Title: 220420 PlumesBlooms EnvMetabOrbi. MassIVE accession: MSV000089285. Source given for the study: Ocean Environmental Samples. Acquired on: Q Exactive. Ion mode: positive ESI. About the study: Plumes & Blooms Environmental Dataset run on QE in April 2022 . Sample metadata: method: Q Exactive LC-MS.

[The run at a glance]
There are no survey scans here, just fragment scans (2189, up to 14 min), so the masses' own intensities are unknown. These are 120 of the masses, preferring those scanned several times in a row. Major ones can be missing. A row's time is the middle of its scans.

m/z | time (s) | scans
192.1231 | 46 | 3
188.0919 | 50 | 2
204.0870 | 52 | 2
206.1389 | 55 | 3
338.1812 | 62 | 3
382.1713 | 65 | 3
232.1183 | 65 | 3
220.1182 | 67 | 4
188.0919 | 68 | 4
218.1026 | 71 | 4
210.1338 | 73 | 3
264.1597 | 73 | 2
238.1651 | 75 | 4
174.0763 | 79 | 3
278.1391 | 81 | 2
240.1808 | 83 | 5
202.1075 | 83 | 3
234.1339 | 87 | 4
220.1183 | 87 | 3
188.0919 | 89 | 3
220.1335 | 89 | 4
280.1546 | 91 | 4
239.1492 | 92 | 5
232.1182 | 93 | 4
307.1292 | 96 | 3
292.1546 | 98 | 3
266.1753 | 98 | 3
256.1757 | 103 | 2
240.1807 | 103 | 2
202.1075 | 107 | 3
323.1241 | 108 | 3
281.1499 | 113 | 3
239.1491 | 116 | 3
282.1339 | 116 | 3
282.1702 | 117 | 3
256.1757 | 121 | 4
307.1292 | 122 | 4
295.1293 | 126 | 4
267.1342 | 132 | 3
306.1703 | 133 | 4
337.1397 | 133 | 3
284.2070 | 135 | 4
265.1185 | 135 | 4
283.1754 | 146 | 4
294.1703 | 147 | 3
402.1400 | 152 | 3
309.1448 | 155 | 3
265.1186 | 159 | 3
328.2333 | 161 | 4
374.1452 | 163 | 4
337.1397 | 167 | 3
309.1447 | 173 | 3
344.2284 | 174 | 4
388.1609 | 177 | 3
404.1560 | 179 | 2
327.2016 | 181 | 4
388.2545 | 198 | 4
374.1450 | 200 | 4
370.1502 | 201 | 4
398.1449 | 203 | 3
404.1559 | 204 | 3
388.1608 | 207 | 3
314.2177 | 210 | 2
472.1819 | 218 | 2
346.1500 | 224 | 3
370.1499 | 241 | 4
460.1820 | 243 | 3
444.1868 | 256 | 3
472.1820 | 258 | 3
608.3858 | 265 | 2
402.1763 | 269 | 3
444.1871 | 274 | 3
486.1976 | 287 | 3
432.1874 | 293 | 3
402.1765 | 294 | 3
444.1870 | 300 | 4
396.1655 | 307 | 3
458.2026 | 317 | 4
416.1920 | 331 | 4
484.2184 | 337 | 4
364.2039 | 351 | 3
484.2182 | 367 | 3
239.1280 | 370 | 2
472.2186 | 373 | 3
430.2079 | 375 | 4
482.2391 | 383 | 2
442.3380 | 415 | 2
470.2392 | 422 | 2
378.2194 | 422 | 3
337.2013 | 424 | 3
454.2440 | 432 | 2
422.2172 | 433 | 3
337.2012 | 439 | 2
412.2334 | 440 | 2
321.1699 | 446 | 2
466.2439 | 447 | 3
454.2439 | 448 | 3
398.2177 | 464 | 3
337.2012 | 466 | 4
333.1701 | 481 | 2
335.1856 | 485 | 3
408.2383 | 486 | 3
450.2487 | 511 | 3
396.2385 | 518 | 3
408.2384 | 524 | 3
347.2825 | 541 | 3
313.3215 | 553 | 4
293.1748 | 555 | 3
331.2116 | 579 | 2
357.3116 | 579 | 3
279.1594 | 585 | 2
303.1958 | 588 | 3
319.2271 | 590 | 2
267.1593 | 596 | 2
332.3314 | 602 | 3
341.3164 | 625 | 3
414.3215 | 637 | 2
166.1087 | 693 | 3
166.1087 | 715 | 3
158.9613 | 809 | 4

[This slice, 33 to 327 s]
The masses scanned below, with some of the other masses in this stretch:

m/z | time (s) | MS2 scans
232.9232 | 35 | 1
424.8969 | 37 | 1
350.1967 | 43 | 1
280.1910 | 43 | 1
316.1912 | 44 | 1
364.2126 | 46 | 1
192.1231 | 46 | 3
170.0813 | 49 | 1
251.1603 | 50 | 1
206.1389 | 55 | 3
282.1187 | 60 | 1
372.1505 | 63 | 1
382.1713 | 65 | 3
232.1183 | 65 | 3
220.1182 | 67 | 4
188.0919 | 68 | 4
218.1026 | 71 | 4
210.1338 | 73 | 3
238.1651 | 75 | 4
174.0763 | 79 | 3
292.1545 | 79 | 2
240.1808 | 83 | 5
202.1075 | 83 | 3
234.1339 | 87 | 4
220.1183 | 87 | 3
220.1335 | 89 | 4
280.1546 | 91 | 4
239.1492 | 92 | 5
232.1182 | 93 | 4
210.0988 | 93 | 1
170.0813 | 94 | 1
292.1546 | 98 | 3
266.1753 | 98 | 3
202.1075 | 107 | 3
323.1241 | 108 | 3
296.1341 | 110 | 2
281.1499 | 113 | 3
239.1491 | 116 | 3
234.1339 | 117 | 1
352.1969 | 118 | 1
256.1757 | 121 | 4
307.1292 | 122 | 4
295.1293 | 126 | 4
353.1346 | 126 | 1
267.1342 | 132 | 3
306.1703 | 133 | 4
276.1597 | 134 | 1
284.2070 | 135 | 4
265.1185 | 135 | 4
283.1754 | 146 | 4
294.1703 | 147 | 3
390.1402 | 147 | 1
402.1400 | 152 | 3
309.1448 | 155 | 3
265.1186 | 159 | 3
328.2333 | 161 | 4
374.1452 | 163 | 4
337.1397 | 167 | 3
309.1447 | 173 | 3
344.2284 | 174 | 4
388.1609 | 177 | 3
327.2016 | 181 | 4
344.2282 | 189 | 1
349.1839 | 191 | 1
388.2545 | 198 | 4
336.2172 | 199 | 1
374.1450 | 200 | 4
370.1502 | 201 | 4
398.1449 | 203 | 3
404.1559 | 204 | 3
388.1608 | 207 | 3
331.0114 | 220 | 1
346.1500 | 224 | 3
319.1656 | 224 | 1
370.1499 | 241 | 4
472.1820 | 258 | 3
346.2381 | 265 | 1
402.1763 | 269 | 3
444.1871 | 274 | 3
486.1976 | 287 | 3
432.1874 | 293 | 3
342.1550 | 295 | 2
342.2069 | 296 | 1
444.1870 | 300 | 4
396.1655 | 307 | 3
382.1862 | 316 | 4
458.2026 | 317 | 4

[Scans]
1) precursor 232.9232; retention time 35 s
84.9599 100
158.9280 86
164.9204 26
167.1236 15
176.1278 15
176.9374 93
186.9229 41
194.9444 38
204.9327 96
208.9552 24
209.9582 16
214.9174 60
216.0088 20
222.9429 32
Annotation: Reads as inorganic or metal-containing ion. Estimated probability 0.80.

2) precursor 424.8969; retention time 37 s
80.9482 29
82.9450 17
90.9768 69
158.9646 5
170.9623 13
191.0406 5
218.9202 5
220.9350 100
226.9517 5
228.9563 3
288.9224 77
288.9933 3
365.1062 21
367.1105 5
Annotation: Reads as inorganic or metal-containing ion. Estimated probability 0.80.

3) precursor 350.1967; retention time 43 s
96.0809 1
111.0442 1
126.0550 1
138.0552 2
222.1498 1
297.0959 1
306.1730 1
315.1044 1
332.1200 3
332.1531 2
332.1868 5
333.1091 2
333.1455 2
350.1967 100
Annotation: Best ion formula, uncertain: C19H28NO5+. Estimated probability 0.78.
Peaks: 350.1967 = C19H28NO5+ (precursor); 332.1868 = C19H26NO4+ loss of H2O; 222.1498 = C13H20NO2+ loss of C6H8O3; 138.0552 = C7H8NO2+; 126.0550 = C6H8NO2+; 111.0442 = C6H7O2+; 96.0809 = C6H10N+

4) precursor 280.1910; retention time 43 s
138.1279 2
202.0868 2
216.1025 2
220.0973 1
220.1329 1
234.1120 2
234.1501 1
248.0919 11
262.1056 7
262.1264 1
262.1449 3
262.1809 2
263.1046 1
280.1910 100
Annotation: Best ion formula, uncertain: C16H26NO3+. This spectrum alone may not be enough to confirm it.

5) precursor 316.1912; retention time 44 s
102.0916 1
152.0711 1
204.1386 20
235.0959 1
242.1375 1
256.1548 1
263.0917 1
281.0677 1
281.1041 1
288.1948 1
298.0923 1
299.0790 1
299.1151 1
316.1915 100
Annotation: Best ion formula, uncertain: C19H26NO3+. Estimated probability 0.68.
Peaks: 316.1915 = C19H26NO3+ (precursor); 204.1386 = C13H18NO+ loss of C6H8O2

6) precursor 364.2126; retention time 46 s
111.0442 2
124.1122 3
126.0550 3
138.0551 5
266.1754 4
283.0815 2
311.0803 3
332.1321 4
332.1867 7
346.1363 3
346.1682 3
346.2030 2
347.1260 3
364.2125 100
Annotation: Ion C20H30NO5+, likely [M+H]+ of C20H29NO5; structure open. Estimated probability 0.80.
Peaks: 364.2125 = C20H30NO5+ (precursor); 332.1867 = C19H26NO4+ loss of CH4O; 266.1754 = C15H24NO3+ loss of C5H6O2; 138.0551 = C7H8NO2+; 126.0550 = C6H8NO2+; 124.1122 = C8H14N+; 111.0442 = C6H7O2+

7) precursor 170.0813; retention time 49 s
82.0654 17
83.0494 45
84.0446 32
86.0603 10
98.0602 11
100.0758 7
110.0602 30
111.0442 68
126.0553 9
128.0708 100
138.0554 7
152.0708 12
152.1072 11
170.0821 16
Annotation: Composition C8H12NO3+; not identified further. Estimated probability 1.00.
Peaks: 170.0821 = C8H12NO3+ (precursor); 152.0708 = C8H10NO2+ loss of H2O; 138.0554 = C7H8NO2+ loss of CH4O; 128.0708 = C6H10NO2+ loss of C2H2O; 126.0553 = C6H8NO2+ loss of C2H4O; 111.0442 = C6H7O2+ loss of C2H5NO; 110.0602 = C6H8NO+ loss of C2H4O2; 100.0758 = C5H10NO+ loss of C3H2O2; 98.0602 = C5H8NO+ loss of C3H4O2; 86.0603 = C4H8NO+ loss of C4H4O2; 84.0446 = C4H6NO+ loss of C4H6O2; 83.0494 = C5H7O+ loss of C3H5NO2; 82.0654 = C5H8N+ loss of C3H4O3

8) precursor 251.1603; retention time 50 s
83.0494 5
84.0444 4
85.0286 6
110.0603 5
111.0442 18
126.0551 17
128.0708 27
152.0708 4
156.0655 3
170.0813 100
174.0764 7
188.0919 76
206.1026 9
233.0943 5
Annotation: Ion C10H23N2O5+, likely [M+NH4]+ of C10H19NO5; structure open. Estimated probability 0.80. Class: Organooxygen compounds.
Peaks: 206.1026 = C8H16NO5+ loss of C2H7N; 188.0919 = C8H14NO4+; 174.0764 = C7H12NO4+; 170.0813 = C8H12NO3+; 152.0708 = C8H10NO2+; 128.0708 = C6H10NO2+; 126.0551 = C6H8NO2+; 111.0442 = C6H7O2+; 110.0603 = C6H8NO+; 85.0286 = C4H5O2+; 83.0494 = C5H7O+

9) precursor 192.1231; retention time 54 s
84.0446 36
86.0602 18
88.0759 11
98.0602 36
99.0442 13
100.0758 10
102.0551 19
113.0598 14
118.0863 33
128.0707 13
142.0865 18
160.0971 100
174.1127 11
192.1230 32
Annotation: Composition C8H18NO4+; not identified further. Estimated probability 1.00. Class: Organooxygen compounds.
Peaks: 192.1230 = C8H18NO4+ (precursor); 174.1127 = C8H16NO3+ loss of H2O; 160.0971 = C7H14NO3+ loss of CH4O; 142.0865 = C7H12NO2+; 128.0707 = C6H10NO2+; 118.0863 = C5H12NO2+ loss of C3H6O2; 113.0598 = C6H9O2+; 102.0551 = C4H8NO2+ loss of C4H10O2; 100.0758 = C5H10NO+ loss of C3H8O3; 99.0442 = C5H7O2+; 98.0602 = C5H8NO+; 88.0759 = C4H10NO+ loss of C4H8O3; 86.0602 = C4H8NO+ loss of C4H10O3; 84.0446 = C4H6NO+

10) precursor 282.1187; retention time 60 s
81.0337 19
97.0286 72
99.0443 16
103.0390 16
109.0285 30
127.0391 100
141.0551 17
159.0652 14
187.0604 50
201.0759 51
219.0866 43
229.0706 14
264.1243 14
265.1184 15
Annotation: Ion C10H20NO8+, likely [M+NH4]+ of C10H16O8; structure open. Estimated probability 0.86.
Peaks: 229.0706 = C10H13O6+ loss of 2 H2O + NH3; 219.0866 = C9H15O6+ loss of CH5NO2; 201.0759 = C9H13O5+; 187.0604 = C8H11O5+; 159.0652 = C7H11O4+ loss of C3H9NO4; 141.0551 = C7H9O3+; 127.0391 = C6H7O3+; 109.0285 = C6H5O2+; 103.0390 = C4H7O3+ loss of C6H13NO5; 99.0443 = C5H7O2+ loss of C5H13NO6; 97.0286 = C5H5O2+; 81.0337 = C5H5O+

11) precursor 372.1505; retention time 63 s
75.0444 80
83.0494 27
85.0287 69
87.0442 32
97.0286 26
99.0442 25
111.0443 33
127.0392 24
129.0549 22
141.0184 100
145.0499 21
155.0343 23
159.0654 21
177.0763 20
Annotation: Tentatively COC1OC(C(=O)O)C(OC2OC(C)C(O)C(O)C2O)C(O)C1O or a related isomer (C13H22O11, [M+NH4]+). Estimated probability 0.51. Class: Organooxygen compounds.
Peaks: 177.0763 = C7H13O5+ loss of C6H13NO6; 159.0654 = C7H11O4+; 155.0343 = C7H7O4+; 145.0499 = C6H9O4+; 141.0184 = C6H5O4+; 129.0549 = C6H9O3+; 127.0392 = C6H7O3+; 111.0443 = C6H7O2+; 99.0442 = C5H7O2+; 97.0286 = C5H5O2+; 87.0442 = C4H7O2+; 85.0287 = C4H5O2+; 83.0494 = C5H7O+; 75.0444 = C3H7O2+

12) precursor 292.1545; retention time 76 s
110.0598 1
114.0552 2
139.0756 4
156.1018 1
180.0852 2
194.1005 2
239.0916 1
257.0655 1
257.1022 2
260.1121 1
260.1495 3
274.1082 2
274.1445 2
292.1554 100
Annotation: Composition C16H22NO4+; not identified further. Estimated probability 0.90.
Peaks: 292.1554 = C16H22NO4+ (precursor); 274.1445 = C16H20NO3+ loss of H2O; 156.1018 = C8H14NO2+ loss of C8H8O2; 139.0756 = C8H11O2+ loss of C8H11NO2; 114.0552 = C5H8NO2+ loss of C11H14O2; 110.0598 = C6H8NO+ loss of C10H14O3

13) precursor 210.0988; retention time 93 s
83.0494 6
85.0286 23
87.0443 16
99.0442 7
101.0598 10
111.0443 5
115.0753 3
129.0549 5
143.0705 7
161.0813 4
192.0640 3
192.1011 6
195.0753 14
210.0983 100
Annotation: Ion C8H12N5O2+, likely [M+H]+ of C8H11N5O2; structure open. Estimated probability 0.96.
Peaks: 210.0983 = C8H12N5O2+ (precursor); 195.0753 = C7H9N5O2+•; 192.0640 = C8H8N4O2+•; 101.0598 = C5H9O2+ loss of C3H3N5; 99.0442 = C5H7O2+ loss of C3H5N5; 87.0443 = C4H7O2+ loss of C4H5N5; 85.0286 = C4H5O2+ loss of C4H7N5; 83.0494 = C5H7O+ loss of C3H5N5O

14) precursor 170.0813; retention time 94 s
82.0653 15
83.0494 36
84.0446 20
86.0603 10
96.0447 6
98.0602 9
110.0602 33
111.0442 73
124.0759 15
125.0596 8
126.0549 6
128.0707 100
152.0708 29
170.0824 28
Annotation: Composition C8H12NO3+; not identified further. Possibly formed in the source. Estimated probability 1.00.
Peaks: 170.0824 = C8H12NO3+ (precursor); 152.0708 = C8H10NO2+ loss of H2O; 128.0707 = C6H10NO2+ loss of C2H2O; 126.0549 = C6H8NO2+ loss of C2H4O; 125.0596 = C7H9O2+ loss of CH3NO; 124.0759 = C7H10NO+ loss of CH2O2; 111.0442 = C6H7O2+ loss of C2H5NO; 110.0602 = C6H8NO+ loss of C2H4O2; 98.0602 = C5H8NO+ loss of C3H4O2; 96.0447 = C5H6NO+ loss of C3H6O2; 86.0603 = C4H8NO+ loss of C4H4O2; 84.0446 = C4H6NO+ loss of C4H6O2; 83.0494 = C5H7O+ loss of C3H5NO2; 82.0653 = C5H8N+ loss of C3H4O3

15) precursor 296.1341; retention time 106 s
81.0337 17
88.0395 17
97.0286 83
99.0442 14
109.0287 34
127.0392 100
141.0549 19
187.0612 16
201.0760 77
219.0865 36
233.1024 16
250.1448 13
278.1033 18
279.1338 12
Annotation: Ion C11H22NO8+, likely [M+NH4]+ of C11H18O8; structure open. Estimated probability 0.98.
Peaks: 233.1024 = C10H17O6+ loss of CH5NO2; 219.0865 = C9H15O6+ loss of C2H7NO2; 201.0760 = C9H13O5+; 187.0612 = C8H11O5+; 141.0549 = C7H9O3+; 127.0392 = C6H7O3+; 109.0287 = C6H5O2+; 99.0442 = C5H7O2+ loss of C6H15NO6; 97.0286 = C5H5O2+; 81.0337 = C5H5O+

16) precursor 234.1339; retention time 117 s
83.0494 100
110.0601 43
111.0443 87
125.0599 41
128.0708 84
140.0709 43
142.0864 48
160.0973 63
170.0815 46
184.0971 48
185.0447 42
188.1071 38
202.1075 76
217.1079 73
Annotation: Composition C10H20NO5+; not identified further. Estimated probability 1.00. Class: Organooxygen compounds.
Peaks: 217.1079 = C10H17O5+ loss of NH3; 202.1075 = C9H16NO4+ loss of CH4O; 184.0971 = C9H14NO3+; 170.0815 = C8H12NO3+; 160.0973 = C7H14NO3+ loss of C3H6O2; 142.0864 = C7H12NO2+ loss of C3H8O3; 140.0709 = C7H10NO2+; 128.0708 = C6H10NO2+ loss of C4H10O3; 125.0599 = C7H9O2+; 111.0443 = C6H7O2+; 110.0601 = C6H8NO+; 83.0494 = C5H7O+ loss of C5H13NO4

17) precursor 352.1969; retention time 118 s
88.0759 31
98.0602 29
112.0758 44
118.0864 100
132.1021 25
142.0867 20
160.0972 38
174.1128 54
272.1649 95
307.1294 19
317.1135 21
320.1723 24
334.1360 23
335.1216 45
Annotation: Ion C15H30NO8+, likely [M+H]+ of C15H29NO8; structure open. Estimated probability 0.93. Class: Organooxygen compounds.
Peaks: 174.1128 = C8H16NO3+ loss of C7H14O5; 160.0972 = C7H14NO3+ loss of C8H16O5; 142.0867 = C7H12NO2+; 132.1021 = C6H14NO2+; 118.0864 = C5H12NO2+; 112.0758 = C6H10NO+; 98.0602 = C5H8NO+; 88.0759 = C4H10NO+

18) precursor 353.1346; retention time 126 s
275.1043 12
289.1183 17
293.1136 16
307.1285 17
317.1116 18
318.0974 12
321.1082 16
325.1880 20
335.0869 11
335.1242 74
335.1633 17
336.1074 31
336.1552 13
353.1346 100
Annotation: Best ion formula, uncertain: C16H21N2O7+. Estimated probability 0.85.
Peaks: 353.1346 = C16H21N2O7+ (precursor); 336.1074 = C16H18NO7+ loss of NH3; 335.1242 = C16H19N2O6+ loss of H2O; 321.1082 = C15H17N2O6+ loss of CH4O; 318.0974 = C16H16NO6+ loss of H2O + NH3; 307.1285 = C15H19N2O5+ loss of CH2O2; 293.1136 = C14H17N2O5+ loss of C2H4O2; 289.1183 = C15H17N2O4+ loss of CH2O2 + H2O

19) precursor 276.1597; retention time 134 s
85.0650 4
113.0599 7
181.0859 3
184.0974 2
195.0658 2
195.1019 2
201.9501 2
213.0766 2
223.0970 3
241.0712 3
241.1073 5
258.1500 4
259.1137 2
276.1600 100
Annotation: Composition C16H22NO3+; not identified further. Estimated probability 1.00.
Peaks: 276.1600 = C16H22NO3+ (precursor); 258.1500 = C16H20NO2+ loss of H2O; 195.1019 = C11H15O3+ loss of C5H7N; 184.0974 = C9H14NO3+ loss of C7H8; 181.0859 = C10H13O3+ loss of C6H9N; 113.0599 = C6H9O2+ loss of C10H13NO; 85.0650 = C5H9O+ loss of C11H13NO2

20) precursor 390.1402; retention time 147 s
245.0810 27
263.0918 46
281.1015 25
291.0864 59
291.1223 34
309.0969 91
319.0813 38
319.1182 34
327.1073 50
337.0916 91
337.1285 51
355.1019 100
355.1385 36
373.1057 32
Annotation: Ion C16H24NO10+, likely [M+NH4]+ of C16H20O10; structure open. Estimated probability 0.97.
Peaks: 355.1019 = C16H19O9+ loss of H2O + NH3; 337.0916 = C16H17O8+ loss of 2 H2O + NH3; 327.1073 = C15H19O8+ loss of CH5NO2; 319.0813 = C16H15O7+; 309.0969 = C15H17O7+; 291.0864 = C15H15O6+; 281.1015 = C14H17O6+ loss of C2H7NO4; 263.0918 = C14H15O5+; 245.0810 = C14H13O4+

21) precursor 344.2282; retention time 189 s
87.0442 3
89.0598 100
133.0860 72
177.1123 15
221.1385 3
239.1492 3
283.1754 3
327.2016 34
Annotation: [M+NH4]+ of C14H30O8: heptaethylene glycol, OCCOCCOCCOCCOCCOCCOCCO. Estimated probability 0.96. Class: Organooxygen compounds.
Peaks: 327.2016 = C14H31O8+ loss of NH3; 177.1123 = C8H17O4+ (piece *CCOCCOCCOCCO); 133.0860 = C6H13O3+ (piece *CCOCCOCCO); 89.0598 = C4H9O2+ (piece *CCOCCO)
Candidates for C14H30O8 [M+NH4]+, with the chance of each: heptaethylene glycol, OCCOCCOCCOCCOCCOCCOCCO (96%); not listed (4%)

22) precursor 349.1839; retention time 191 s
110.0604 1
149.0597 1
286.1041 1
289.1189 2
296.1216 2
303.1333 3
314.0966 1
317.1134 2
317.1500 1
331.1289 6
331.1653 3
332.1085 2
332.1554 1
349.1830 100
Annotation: Appears at about the same time as scan 21, and together they fit one molecule, C14H30O8, as [M+NH4]+ there and [M+Na]+ here. The ion is then C14H30NaO8+.

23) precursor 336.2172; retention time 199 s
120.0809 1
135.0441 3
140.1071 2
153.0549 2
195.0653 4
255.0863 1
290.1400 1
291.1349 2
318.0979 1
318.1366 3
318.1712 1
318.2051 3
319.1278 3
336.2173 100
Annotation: Ion C19H30NO4+, likely [M+H]+ of C19H29NO4; structure open.

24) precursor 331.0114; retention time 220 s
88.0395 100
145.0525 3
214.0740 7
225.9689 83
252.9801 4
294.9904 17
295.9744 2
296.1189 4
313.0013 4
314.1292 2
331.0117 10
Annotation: Losses from the precursor: 2 H2O to 294.9904. By mass alone: 88.0395 C3H6NO2+. Ranked ion formulas (unconfirmed): C15H8ClN2O5+, score 0.22.

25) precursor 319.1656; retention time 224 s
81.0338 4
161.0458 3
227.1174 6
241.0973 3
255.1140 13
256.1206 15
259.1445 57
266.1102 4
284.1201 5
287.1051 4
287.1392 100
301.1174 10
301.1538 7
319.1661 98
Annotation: Ion C17H23N2O4+, likely [M+H]+ of C17H22N2O4; structure open. Estimated probability 0.74.
Peaks: 319.1661 = C17H23N2O4+ (precursor); 287.1392 = C16H19N2O3+ loss of CH4O; 259.1445 = C15H19N2O2+ loss of C2H4O2; 256.1206 = C15H16N2O2+•; 255.1140 = C15H15N2O2+; 227.1174 = C14H15N2O+ loss of C3H8O3

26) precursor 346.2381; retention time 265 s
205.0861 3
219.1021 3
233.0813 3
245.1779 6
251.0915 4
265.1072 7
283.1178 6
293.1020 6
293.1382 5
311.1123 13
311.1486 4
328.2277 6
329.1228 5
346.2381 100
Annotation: Losses from the precursor: H2O to 328.2277.

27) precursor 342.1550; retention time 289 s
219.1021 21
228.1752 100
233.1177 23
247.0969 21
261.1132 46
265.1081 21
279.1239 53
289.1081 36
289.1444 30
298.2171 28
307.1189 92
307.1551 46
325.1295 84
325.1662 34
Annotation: Ion C16H24NO7+, likely [M+NH4]+ of C16H20O7; structure open. Estimated probability 0.96.
Peaks: 325.1295 = C16H21O7+ loss of NH3; 307.1189 = C16H19O6+ loss of H2O + NH3; 289.1081 = C16H17O5+ loss of 2 H2O + NH3; 279.1239 = C15H19O5+ loss of CH5NO2; 265.1081 = C14H17O5+ loss of C2H7NO2; 261.1132 = C15H17O4+; 247.0969 = C14H15O4+; 233.1177 = C14H17O3+ loss of C2H7NO4; 219.1021 = C13H15O3+ loss of C3H9NO4

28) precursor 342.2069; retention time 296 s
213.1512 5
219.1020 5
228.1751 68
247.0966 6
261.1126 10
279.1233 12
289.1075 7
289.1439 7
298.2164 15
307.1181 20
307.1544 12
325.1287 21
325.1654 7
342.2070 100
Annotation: Best ion formula, uncertain: C21H28NO3+.

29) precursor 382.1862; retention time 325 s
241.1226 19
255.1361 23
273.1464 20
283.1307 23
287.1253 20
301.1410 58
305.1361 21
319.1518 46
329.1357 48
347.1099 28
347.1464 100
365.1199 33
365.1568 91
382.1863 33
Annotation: Composition C19H28NO7+; not identified further. Another ion of the same compound would help confirm this.

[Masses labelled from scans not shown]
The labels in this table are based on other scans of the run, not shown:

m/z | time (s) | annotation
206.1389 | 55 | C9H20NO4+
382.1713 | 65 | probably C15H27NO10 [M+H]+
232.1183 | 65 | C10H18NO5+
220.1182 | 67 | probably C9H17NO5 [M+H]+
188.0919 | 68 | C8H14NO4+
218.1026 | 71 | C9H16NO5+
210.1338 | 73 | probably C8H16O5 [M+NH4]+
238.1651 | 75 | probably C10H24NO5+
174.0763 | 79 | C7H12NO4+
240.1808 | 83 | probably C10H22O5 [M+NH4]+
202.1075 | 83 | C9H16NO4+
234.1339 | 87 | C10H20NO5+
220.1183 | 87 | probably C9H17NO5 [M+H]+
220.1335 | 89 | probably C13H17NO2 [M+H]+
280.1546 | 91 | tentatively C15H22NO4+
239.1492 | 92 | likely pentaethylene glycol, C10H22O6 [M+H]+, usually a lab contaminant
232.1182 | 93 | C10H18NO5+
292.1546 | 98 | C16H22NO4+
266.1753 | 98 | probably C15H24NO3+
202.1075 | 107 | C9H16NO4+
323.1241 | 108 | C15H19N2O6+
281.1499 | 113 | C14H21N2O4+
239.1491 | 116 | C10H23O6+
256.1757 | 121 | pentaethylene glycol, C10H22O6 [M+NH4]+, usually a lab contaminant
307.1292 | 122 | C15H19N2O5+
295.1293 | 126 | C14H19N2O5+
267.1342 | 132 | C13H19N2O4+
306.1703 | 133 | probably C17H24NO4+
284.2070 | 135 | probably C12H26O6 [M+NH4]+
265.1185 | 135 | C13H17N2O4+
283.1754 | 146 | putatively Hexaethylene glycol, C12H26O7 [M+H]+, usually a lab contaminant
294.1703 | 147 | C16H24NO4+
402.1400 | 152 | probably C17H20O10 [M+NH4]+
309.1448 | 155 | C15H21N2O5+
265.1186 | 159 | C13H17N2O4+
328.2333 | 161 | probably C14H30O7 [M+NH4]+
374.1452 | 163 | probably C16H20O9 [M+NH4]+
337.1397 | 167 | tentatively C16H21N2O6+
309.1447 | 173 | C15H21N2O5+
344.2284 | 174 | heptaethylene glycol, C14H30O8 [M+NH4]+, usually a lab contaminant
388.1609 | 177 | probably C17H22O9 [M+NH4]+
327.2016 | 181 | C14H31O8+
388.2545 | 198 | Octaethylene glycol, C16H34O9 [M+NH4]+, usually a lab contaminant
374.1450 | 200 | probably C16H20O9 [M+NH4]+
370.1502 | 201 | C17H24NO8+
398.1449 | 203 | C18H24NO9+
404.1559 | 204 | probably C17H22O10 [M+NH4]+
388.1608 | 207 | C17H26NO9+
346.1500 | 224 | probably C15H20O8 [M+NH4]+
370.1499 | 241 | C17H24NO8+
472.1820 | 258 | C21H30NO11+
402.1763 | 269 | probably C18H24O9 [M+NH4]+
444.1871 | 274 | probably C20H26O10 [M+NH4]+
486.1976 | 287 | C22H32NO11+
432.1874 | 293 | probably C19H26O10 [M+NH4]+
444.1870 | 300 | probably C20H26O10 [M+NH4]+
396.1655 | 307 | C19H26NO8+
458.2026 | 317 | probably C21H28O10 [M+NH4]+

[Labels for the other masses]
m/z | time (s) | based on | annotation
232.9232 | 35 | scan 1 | probably an inorganic or metal-containing ion
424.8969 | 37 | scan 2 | probably an inorganic or metal-containing ion
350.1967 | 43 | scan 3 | tentatively C19H28NO5+
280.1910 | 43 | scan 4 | tentatively C16H26NO3+
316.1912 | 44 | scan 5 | tentatively C19H26NO3+
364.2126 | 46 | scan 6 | probably C20H29NO5 [M+H]+
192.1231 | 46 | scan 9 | C8H18NO4+
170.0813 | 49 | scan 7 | C8H12NO3+
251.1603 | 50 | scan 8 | probably C10H19NO5 [M+NH4]+
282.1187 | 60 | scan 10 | probably C10H16O8 [M+NH4]+
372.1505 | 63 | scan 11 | tentatively COC1OC(C(=O)O)C(OC2OC(C)C(O)C(O)C2O)C(O)C1O or an isomer, C13H22O11 [M+NH4]+
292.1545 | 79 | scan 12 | C16H22NO4+
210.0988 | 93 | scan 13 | probably C8H11N5O2 [M+H]+
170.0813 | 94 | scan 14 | C8H12NO3+
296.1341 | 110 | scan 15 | probably C11H18O8 [M+NH4]+
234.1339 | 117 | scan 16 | C10H20NO5+
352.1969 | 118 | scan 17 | probably C15H29NO8 [M+H]+
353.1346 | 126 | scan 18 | tentatively C16H21N2O7+
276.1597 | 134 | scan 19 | C16H22NO3+
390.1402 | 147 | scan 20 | probably C16H20O10 [M+NH4]+
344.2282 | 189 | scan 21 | heptaethylene glycol, C14H30O8 [M+NH4]+, usually a lab contaminant
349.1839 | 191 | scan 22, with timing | probably [M+Na]+ of the molecule that gives 344.2282 (heptaethylene glycol), usually a lab contaminant
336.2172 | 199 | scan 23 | probably C19H29NO4 [M+H]+
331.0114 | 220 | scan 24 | unlabelled
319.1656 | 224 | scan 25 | probably C17H22N2O4 [M+H]+
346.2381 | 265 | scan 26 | unlabelled
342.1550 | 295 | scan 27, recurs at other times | probably C16H20O7 [M+NH4]+ (perhaps background, or a peak's tail)
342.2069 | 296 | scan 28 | tentatively C21H28NO3+
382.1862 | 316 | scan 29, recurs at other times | probably C19H28NO7+ (perhaps background, or a peak's tail)

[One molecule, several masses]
- At 189 s, 2 masses probably come from one molecule, heptaethylene glycol (C14H30O8), usually a lab contaminant: 344.2282 [M+NH4]+ and 349.1839 [M+Na]+.